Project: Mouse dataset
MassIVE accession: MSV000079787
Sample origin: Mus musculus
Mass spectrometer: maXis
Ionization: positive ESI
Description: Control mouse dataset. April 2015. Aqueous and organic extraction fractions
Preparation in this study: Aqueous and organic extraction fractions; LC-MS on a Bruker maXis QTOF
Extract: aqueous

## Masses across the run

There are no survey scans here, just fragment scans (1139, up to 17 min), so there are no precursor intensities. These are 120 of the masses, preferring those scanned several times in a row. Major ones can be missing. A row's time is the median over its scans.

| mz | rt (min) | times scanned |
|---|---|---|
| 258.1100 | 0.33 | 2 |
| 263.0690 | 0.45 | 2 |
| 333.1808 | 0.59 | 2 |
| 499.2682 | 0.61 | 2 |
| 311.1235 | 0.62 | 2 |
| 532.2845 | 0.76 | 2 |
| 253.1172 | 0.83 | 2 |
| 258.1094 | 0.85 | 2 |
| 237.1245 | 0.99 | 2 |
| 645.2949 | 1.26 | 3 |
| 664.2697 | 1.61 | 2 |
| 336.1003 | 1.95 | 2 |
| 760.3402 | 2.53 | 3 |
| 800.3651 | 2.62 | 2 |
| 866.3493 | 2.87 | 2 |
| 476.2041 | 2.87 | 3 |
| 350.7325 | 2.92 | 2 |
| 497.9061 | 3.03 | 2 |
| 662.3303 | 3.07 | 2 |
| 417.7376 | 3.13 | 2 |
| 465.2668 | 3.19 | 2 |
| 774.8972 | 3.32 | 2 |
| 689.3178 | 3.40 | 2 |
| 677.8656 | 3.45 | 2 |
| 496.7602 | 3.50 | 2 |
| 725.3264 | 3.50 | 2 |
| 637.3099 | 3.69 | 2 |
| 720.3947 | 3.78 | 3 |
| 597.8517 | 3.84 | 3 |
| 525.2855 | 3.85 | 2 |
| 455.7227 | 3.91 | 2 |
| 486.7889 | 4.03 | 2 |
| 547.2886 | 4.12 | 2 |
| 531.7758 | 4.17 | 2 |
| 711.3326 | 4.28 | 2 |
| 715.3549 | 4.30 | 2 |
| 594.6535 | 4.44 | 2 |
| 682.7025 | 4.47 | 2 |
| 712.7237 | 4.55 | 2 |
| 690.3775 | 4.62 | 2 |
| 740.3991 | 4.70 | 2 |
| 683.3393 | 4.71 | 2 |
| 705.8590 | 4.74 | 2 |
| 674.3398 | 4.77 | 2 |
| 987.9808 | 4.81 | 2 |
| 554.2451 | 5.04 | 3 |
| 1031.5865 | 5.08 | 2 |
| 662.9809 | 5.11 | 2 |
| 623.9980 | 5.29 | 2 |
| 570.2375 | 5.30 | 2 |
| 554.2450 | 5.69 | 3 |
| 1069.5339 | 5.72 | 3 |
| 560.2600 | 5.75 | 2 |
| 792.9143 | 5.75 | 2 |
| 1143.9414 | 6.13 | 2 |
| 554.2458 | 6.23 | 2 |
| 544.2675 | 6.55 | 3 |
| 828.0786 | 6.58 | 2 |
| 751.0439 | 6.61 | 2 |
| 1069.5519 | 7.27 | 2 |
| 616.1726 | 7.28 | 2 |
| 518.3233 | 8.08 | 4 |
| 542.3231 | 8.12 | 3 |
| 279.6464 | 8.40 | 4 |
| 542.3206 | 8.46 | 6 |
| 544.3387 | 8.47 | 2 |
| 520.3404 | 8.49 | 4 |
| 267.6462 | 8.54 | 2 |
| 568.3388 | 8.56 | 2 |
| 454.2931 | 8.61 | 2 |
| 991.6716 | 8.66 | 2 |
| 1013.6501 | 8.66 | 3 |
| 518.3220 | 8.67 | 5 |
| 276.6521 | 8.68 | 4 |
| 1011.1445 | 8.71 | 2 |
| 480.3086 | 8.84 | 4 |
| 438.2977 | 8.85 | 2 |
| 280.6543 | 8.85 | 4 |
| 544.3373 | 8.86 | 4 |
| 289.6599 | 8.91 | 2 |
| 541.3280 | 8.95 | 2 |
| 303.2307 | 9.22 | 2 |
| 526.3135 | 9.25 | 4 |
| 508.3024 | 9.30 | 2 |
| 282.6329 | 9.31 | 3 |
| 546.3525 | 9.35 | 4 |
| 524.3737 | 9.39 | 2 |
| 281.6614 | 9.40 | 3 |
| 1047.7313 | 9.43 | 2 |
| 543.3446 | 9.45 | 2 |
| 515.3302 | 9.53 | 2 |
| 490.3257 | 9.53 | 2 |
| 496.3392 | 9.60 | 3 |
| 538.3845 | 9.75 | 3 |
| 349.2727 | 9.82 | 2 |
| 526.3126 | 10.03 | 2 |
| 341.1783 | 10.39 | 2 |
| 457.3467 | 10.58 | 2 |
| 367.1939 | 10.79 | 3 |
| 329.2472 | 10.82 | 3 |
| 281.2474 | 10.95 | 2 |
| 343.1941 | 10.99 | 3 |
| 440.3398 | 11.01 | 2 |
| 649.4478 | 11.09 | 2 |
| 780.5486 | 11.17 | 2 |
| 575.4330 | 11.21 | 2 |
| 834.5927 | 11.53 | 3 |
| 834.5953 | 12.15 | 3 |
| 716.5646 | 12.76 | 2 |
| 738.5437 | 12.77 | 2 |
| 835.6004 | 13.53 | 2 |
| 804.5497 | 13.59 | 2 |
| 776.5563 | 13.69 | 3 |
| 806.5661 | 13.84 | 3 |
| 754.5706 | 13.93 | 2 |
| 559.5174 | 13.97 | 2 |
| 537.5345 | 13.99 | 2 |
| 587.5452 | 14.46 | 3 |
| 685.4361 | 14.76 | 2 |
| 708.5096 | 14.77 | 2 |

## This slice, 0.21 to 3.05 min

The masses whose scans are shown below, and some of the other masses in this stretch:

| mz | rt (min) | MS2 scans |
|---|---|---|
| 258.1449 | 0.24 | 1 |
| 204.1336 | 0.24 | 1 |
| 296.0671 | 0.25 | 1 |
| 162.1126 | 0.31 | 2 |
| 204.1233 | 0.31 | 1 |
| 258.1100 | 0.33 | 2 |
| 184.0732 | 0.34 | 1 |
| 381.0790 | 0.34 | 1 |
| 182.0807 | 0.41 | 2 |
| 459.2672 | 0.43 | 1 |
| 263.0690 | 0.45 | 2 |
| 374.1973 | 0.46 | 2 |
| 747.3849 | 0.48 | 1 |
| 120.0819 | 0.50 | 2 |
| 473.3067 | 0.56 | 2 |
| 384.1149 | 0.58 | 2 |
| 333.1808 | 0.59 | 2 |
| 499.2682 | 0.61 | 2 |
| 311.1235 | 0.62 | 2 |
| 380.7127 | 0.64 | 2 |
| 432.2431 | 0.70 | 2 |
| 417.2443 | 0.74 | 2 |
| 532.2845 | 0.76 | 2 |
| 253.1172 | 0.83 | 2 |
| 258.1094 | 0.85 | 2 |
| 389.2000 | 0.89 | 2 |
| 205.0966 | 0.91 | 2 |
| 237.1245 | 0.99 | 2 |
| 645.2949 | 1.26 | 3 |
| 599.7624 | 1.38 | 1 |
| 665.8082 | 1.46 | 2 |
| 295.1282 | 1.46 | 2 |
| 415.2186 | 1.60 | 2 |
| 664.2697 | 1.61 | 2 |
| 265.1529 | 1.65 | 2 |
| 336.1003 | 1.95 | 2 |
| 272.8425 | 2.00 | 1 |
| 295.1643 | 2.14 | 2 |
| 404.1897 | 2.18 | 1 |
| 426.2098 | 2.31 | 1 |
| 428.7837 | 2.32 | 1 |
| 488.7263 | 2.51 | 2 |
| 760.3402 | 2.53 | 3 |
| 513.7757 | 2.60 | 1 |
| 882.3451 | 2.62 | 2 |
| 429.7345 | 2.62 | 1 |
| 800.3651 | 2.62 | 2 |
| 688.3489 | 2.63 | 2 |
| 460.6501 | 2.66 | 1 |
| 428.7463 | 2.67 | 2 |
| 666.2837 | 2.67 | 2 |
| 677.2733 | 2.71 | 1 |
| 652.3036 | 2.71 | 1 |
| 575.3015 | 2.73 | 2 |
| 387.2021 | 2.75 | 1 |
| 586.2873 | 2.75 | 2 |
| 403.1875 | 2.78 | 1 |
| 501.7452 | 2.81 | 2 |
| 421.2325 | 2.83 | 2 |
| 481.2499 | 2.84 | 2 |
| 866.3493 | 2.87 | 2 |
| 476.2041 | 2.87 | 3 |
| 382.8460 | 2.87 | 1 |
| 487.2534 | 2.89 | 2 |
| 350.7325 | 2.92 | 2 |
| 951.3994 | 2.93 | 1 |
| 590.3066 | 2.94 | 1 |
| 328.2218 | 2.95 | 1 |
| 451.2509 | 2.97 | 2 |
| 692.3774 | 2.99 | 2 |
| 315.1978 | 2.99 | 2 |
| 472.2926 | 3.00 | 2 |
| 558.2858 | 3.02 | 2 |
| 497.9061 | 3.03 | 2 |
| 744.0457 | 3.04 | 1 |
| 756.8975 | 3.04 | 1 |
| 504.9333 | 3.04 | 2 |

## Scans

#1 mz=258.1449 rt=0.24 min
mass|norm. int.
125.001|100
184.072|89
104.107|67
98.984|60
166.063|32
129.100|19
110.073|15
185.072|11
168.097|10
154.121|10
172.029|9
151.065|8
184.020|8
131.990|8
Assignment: Fragments with one fitting formula: 104.107 C5H14NO+. Possible markers: 104.107 (choline). No confident formula. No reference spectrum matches.

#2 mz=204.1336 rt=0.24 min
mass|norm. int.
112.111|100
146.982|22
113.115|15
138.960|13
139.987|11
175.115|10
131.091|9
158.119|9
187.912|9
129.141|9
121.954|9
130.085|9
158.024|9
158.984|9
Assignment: Fragments with one fitting formula: 112.111 C7H14N+. Ranked ion formulas (unconfirmed): C8H18N3O3+ 0.11. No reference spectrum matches.

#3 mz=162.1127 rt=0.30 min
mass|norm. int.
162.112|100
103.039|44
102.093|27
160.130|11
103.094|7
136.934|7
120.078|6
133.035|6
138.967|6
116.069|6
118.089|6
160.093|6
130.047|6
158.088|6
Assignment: The ion is C7H16NO3+.

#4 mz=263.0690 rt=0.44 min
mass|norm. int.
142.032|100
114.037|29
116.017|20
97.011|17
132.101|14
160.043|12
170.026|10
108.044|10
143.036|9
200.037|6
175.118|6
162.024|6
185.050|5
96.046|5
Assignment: Likely formula C9H14N2O5S ([M+H]+, ion C9H15N2O5S+). Confidence 0.80.
Fragment ions:
200.037 C8H10NO3S+ (loss of CH5NO2)
170.026 C7H8NO2S+ (loss of C2H7NO3)
160.043 C6H10NO2S+
142.032 C6H8NOS+
132.101 C6H14NO2+
116.017 C4H6NOS+
114.037 C5H8NS+
108.044 C6H6NO+
97.011 C5H5S+

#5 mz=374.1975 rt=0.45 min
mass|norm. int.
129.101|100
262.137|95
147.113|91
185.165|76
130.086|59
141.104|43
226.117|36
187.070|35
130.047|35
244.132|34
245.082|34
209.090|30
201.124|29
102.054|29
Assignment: Fragments with one fitting formula: 102.054 C4H8NO2+. No confident formula. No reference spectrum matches.

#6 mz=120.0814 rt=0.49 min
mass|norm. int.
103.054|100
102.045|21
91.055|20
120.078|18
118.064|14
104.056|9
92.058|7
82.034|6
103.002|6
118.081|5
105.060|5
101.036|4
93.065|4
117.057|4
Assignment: Tentative composition C8H10N+. This scan alone may not settle the call. Confidence 0.88.
Fragment ions:
103.054 C8H7+ (loss of NH3)

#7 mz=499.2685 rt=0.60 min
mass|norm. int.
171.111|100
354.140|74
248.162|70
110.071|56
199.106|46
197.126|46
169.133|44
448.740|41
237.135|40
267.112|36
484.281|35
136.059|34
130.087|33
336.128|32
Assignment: Fragments with one fitting formula: 130.087 C6H12NO2+. No confident formula. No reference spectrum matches.

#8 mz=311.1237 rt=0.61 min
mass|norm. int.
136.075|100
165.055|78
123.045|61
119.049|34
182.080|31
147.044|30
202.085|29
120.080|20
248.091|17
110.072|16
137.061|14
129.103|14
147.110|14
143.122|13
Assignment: [M+H]+ of C14H18N2O6, probably Glutamyltyrosine, NC(CCC(=O)NC(Cc1ccc(O)cc1)C(=O)O)C(=O)O. Confidence 0.89. Likely class: Carboxylic acids and derivatives.
Structure candidates for C14H18N2O6 [M+H]+, most likely first:
Glutamyltyrosine, NC(CCC(=O)NC(Cc1ccc(O)cc1)C(=O)O)C(=O)O 0.89
something else 0.11
Fragment ions:
248.091 C13H14NO4+ (loss of CH5NO2)
202.085 C12H12NO2+
182.080 C9H12NO3+
165.055 C9H9O3+
147.044 C9H7O2+
136.075 C8H10NO+ tyrosine immonium
123.045 C7H7O2+
120.080 C8H10N+ phenylalanine immonium
119.049 C8H7O+

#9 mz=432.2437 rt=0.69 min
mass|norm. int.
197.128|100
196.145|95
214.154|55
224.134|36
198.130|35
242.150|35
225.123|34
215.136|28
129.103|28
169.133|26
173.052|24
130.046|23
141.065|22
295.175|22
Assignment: Likely formula C18H33N5O7 ([M+H]+, ion C18H34N5O7+). This scan alone may not settle the call. Confidence 0.89.
Structure candidates for C18H33N5O7 [M+H]+, most likely first:
CC(C)CC(NC(=O)C(N)CCC(N)=O)C(=O)NC(C)C(=O)NC(C(=O)O)C(C)O (in silico) 0.10
CCC(C)C(NC(=O)C(N)CCC(N)=O)C(=O)NC(C)C(=O)NC(C(=O)O)C(C)O (in silico) 0.05
something else 0.85
Fragment ions:
242.150 C11H20N3O3+
225.123 C11H17N2O3+
224.134 C6H18N5O4+
214.154 C10H20N3O2+
197.128 C10H17N2O2+
196.145 C10H18N3O+
169.133 C9H17N2O+
141.065 C6H9N2O2+

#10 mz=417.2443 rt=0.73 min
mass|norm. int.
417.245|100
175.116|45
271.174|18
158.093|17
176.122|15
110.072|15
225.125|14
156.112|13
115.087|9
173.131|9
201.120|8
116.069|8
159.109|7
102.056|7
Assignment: Likely formula C17H32N6O6 ([M+H]+, ion C17H33N6O6+). This scan alone may not settle the call. Confidence 0.92.
Fragment ions:
417.245 C17H33N6O6+ (precursor)
271.174 C12H23N4O3+
173.131 C13H17+
156.112 C7H14N3O+
115.087 C5H11N2O+

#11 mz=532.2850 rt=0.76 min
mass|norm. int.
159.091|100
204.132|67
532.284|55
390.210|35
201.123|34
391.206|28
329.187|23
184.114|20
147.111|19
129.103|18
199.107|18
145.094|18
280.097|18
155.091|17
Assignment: [M+H]+ of C25H37N7O6; a weak lead is CC(N)C(=O)NC(C)C(=O)NC(Cc1c[nH]c2ccccc12)C(=O)NCC(=O)NC(CCCCN)C(=O)O or something close to it. This scan alone may not settle the call. Confidence 0.58.
Fragment ions:
532.284 C25H38N7O6+ (precursor)
391.206 C18H27N6O4+
390.210 C14H28N7O6+
280.097 C17H14NO3+
201.123 C9H17N2O3+
199.107 C9H15N2O3+
159.091 C10H11N2+

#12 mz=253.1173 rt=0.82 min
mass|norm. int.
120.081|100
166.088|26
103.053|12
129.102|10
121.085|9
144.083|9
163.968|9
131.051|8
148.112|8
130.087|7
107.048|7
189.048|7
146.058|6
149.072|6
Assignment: Likely formula C12H16N2O4 ([M+H]+, ion C12H17N2O4+). Confidence 0.83.
Fragment ions:
148.112 C10H14N+
120.081 C8H10N+
107.048 C7H7O+
103.053 C8H7+

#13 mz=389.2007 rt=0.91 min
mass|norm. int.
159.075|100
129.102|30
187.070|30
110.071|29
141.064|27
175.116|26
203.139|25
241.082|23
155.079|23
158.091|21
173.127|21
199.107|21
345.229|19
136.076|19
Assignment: No confident formula. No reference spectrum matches.

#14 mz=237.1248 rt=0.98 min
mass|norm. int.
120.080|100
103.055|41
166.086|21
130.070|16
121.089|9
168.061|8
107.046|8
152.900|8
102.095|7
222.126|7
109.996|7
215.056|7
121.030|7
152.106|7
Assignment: Likely formula C12H16N2O3 ([M+H]+, ion C12H17N2O3+). Confidence 0.73. Likely class: Carboxylic acids and derivatives.
Structure candidates for C12H16N2O3 [M+H]+, most likely first:
beta-Ala-Phe, NCCC(=O)NC(Cc1ccccc1)C(=O)O 0.15
something else 0.85
Fragment ions:
166.086 C9H12NO2+ (loss of C3H5NO)
152.106 C9H14NO+ (loss of C3H3NO2)
120.080 C8H10N+
103.055 C8H7+

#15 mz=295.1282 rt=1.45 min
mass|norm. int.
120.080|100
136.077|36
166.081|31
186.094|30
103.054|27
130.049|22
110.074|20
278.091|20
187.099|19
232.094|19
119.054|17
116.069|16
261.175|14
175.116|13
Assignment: Likely formula C14H18N2O5 ([M+H]+, ion C14H19N2O5+).

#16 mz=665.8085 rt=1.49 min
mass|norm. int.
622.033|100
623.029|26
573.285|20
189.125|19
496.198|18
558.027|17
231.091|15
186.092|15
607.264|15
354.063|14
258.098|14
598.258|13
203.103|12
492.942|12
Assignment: No confident formula. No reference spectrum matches.

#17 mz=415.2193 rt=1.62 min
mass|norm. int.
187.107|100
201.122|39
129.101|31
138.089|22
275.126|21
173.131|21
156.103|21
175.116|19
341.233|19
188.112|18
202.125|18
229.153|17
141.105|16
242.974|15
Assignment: Fragments with one fitting formula: 156.103 C8H14NO2+. No confident formula. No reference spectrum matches.

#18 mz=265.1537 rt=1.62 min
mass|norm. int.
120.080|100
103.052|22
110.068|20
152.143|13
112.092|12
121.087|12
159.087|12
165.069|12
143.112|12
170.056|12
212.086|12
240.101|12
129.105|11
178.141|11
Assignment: Tentative composition C14H21N2O3+. Some main peaks are unassigned, so the spectrum may be mixed.

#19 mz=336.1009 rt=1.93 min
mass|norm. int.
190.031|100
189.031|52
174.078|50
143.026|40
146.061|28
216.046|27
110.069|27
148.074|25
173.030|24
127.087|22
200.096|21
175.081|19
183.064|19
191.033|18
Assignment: Tentative composition C15H18N3O4S+. This scan alone may not settle the call. Confidence 0.73.
Fragment ions:
190.031 C10H8NOS+
189.031 C9H5N2O3+
183.064 C9H11O4+
148.074 C9H10NO+
146.061 C9H8NO+
143.026 C5H7N2OS+
127.087 C6H11N2O+

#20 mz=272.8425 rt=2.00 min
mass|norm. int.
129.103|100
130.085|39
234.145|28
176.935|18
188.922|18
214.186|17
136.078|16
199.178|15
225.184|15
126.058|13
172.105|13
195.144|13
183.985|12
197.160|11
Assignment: No confident formula. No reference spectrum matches.

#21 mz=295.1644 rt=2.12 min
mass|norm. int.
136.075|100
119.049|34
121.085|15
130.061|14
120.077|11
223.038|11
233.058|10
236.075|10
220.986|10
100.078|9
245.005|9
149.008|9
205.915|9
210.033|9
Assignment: [M+H]+ of C15H22N2O4; a weak lead is H-Tyr-Ile-OH, CCC(C)C(NC(=O)C(N)Cc1ccc(O)cc1)C(=O)O or something close to it. Confidence 0.59.
Fragment ions:
136.075 C8H10NO+
121.085 C5H13O3+
119.049 C8H7O+

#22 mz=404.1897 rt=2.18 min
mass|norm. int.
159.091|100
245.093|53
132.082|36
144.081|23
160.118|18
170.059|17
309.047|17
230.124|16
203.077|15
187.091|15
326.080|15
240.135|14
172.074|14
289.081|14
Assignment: Fragments with one fitting formula: 144.081 C10H10N+. No confident formula. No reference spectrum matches.

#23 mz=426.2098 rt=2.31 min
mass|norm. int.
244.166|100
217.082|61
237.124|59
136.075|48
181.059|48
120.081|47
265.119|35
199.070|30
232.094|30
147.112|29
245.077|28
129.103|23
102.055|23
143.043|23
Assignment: Fragments with one fitting formula: 147.112 C6H15N2O2+, 120.081 C8H10N+, 102.055 C4H8NO2+. Possible markers: 120.081 (phenylalanine immonium). No confident formula. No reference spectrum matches.

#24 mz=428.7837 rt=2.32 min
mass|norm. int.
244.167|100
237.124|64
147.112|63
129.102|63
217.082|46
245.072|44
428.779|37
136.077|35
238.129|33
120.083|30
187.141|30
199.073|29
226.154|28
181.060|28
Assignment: No confident formula. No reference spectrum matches.

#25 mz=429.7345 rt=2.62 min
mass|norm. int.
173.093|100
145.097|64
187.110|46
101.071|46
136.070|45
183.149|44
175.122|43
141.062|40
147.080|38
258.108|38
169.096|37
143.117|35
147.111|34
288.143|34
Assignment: Fragments with one fitting formula: 147.111 C6H15N2O2+, 101.071 C4H9N2O+. No confident formula. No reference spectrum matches.

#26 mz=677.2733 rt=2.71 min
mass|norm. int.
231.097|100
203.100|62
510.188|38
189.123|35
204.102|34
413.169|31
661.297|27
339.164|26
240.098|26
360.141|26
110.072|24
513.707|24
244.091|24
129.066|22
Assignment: Tentative composition C28H42N6NaO12+. Another ion of the same compound would help confirm this. Confidence 0.65.
Fragment ions:
510.188 C26H28N3O8+
204.102 C12H14NO2+
189.123 C8H17N2O3+
110.072 C5H8N3+

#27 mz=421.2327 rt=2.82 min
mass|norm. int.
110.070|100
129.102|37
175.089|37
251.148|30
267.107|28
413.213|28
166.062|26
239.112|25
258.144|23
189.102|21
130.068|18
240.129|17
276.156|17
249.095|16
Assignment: No confident formula. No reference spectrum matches.

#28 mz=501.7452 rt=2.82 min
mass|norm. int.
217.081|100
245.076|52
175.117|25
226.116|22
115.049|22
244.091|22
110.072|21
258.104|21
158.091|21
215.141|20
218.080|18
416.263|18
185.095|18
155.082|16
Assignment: Fragments with one fitting formula: 115.049 C4H7N2O2+. No confident formula. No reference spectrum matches.

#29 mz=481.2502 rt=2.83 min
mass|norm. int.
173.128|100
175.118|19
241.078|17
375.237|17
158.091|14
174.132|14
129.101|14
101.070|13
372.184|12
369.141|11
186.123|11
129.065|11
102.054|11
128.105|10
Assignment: Fragments with one fitting formula: 102.054 C4H8NO2+, 101.070 C4H9N2O+. Ranked ion formulas (unconfirmed): C19H37N4O10+ 0.09. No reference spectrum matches.

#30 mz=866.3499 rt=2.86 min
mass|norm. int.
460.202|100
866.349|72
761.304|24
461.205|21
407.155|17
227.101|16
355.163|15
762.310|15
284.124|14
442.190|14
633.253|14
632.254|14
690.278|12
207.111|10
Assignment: Tentative composition C36H52N9O16+. Confidence 0.65.
Fragment ions:
866.349 C36H52N9O16+ (precursor)
762.310 C30H48N7O16+
761.304 C33H45N8O13+

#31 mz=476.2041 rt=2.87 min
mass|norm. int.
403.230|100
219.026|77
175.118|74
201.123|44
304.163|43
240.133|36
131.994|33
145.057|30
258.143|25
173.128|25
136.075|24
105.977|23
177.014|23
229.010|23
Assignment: No confident formula. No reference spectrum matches.

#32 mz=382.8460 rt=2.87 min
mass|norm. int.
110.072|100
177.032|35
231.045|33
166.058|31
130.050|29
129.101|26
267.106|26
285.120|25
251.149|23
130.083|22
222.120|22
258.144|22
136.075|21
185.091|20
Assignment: Fragments with one fitting formula: 130.050 C5H8NO3+. No confident formula. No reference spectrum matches.

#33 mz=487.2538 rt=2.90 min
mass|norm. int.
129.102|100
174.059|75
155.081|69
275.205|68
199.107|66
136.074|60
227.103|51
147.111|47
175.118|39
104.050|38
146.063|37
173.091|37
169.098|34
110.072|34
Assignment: Fragments with one fitting formula: 104.050 C7H6N+. No confident formula. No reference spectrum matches.

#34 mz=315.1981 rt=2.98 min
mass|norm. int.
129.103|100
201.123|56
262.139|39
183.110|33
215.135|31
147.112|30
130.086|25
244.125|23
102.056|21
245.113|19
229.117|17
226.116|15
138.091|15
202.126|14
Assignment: No confident formula. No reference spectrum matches.

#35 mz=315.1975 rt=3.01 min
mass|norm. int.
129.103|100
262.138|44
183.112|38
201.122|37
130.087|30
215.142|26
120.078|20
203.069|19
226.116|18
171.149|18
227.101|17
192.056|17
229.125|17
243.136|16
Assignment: No confident formula. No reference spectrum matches.

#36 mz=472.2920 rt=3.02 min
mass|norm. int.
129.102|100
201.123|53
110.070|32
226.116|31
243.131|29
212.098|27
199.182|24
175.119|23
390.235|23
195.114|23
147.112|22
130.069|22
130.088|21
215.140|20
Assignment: Fragments with one fitting formula: 147.112 C6H15N2O2+. No confident formula. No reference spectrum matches.

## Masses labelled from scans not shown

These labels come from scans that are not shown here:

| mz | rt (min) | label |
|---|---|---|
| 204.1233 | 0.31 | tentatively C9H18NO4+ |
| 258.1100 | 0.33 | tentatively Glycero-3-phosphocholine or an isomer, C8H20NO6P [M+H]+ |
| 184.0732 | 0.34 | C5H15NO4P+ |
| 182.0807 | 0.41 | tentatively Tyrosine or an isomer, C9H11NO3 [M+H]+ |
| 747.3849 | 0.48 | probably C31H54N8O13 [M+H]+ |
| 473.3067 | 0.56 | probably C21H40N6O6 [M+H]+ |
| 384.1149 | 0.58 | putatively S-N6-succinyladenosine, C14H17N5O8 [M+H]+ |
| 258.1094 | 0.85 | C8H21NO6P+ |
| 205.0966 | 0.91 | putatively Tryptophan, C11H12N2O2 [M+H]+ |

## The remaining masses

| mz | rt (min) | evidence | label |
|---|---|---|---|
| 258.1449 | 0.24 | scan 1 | unlabelled |
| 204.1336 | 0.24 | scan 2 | unlabelled |
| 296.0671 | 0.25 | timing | probably [M+K]+ of the molecule that gives 258.1100 (tentatively Glycero-3-phosphocholine or an isomer) |
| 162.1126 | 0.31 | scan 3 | probably C7H16NO3+ |
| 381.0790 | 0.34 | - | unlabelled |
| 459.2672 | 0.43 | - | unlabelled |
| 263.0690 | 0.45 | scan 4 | probably C9H14N2O5S [M+H]+ |
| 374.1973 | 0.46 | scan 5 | unlabelled |
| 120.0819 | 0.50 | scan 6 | tentatively C8H10N+ |
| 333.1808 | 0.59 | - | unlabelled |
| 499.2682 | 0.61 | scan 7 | unlabelled |
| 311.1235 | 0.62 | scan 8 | likely Glutamyltyrosine, C14H18N2O6 [M+H]+ |
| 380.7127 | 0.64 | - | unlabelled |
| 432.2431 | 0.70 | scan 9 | probably C18H33N5O7 [M+H]+ |
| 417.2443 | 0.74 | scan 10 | probably C17H32N6O6 [M+H]+ |
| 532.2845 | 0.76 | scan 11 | tentatively CC(N)C(=O)NC(C)C(=O)NC(Cc1c[nH]c2ccccc12)C(=O)NCC(=O)NC(CCCCN)C(=O)O or an isomer, C25H37N7O6 [M+H]+ |
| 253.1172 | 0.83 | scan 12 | probably C12H16N2O4 [M+H]+ |
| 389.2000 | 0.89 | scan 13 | unlabelled |
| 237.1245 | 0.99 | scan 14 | probably C12H16N2O3 [M+H]+ |
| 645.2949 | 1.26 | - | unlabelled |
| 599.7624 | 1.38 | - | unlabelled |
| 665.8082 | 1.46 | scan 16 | unlabelled |
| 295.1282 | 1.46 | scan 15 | probably C14H18N2O5 [M+H]+ |
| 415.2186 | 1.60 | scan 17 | unlabelled |
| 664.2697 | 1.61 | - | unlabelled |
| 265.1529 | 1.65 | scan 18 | tentatively C14H21N2O3+ (the spectrum may be mixed) |
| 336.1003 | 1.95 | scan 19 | tentatively C15H18N3O4S+ |
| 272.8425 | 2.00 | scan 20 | unlabelled |
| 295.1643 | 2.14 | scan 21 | tentatively H-Tyr-Ile-OH or an isomer, C15H22N2O4 [M+H]+ |
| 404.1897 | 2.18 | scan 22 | unlabelled |
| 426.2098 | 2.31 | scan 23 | unlabelled |
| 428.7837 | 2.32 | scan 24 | unlabelled |
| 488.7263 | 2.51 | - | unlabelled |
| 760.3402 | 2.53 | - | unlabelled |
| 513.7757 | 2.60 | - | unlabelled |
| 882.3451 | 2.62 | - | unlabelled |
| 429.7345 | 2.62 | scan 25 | unlabelled |
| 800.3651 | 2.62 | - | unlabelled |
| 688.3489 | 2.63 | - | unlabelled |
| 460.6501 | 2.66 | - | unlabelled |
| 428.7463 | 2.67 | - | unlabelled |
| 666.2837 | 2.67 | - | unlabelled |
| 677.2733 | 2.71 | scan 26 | tentatively C28H42N6NaO12+ |
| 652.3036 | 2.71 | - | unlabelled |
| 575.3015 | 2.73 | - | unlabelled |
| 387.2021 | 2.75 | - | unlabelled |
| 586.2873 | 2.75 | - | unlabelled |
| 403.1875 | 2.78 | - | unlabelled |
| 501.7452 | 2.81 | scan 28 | unlabelled |
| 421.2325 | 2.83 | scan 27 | unlabelled |
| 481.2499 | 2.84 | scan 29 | unlabelled |
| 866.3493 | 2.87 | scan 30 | tentatively C36H52N9O16+ |
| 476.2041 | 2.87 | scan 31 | unlabelled |
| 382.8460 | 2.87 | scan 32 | unlabelled |
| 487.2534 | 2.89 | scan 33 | unlabelled |
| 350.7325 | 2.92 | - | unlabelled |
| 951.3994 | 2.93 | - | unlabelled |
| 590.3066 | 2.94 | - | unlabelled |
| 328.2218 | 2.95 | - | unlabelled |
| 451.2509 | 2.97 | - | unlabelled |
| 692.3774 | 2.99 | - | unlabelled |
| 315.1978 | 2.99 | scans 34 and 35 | unlabelled |
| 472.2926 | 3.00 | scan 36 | unlabelled |
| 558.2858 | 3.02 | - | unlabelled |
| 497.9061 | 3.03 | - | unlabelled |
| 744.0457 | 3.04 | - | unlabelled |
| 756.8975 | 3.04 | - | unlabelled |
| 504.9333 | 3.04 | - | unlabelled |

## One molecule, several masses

- At 0.33 min, 2 masses probably come from one molecule, tentatively Glycero-3-phosphocholine or an isomer (C8H20NO6P): 258.1100 [M+H]+ and 296.0671 [M+K]+.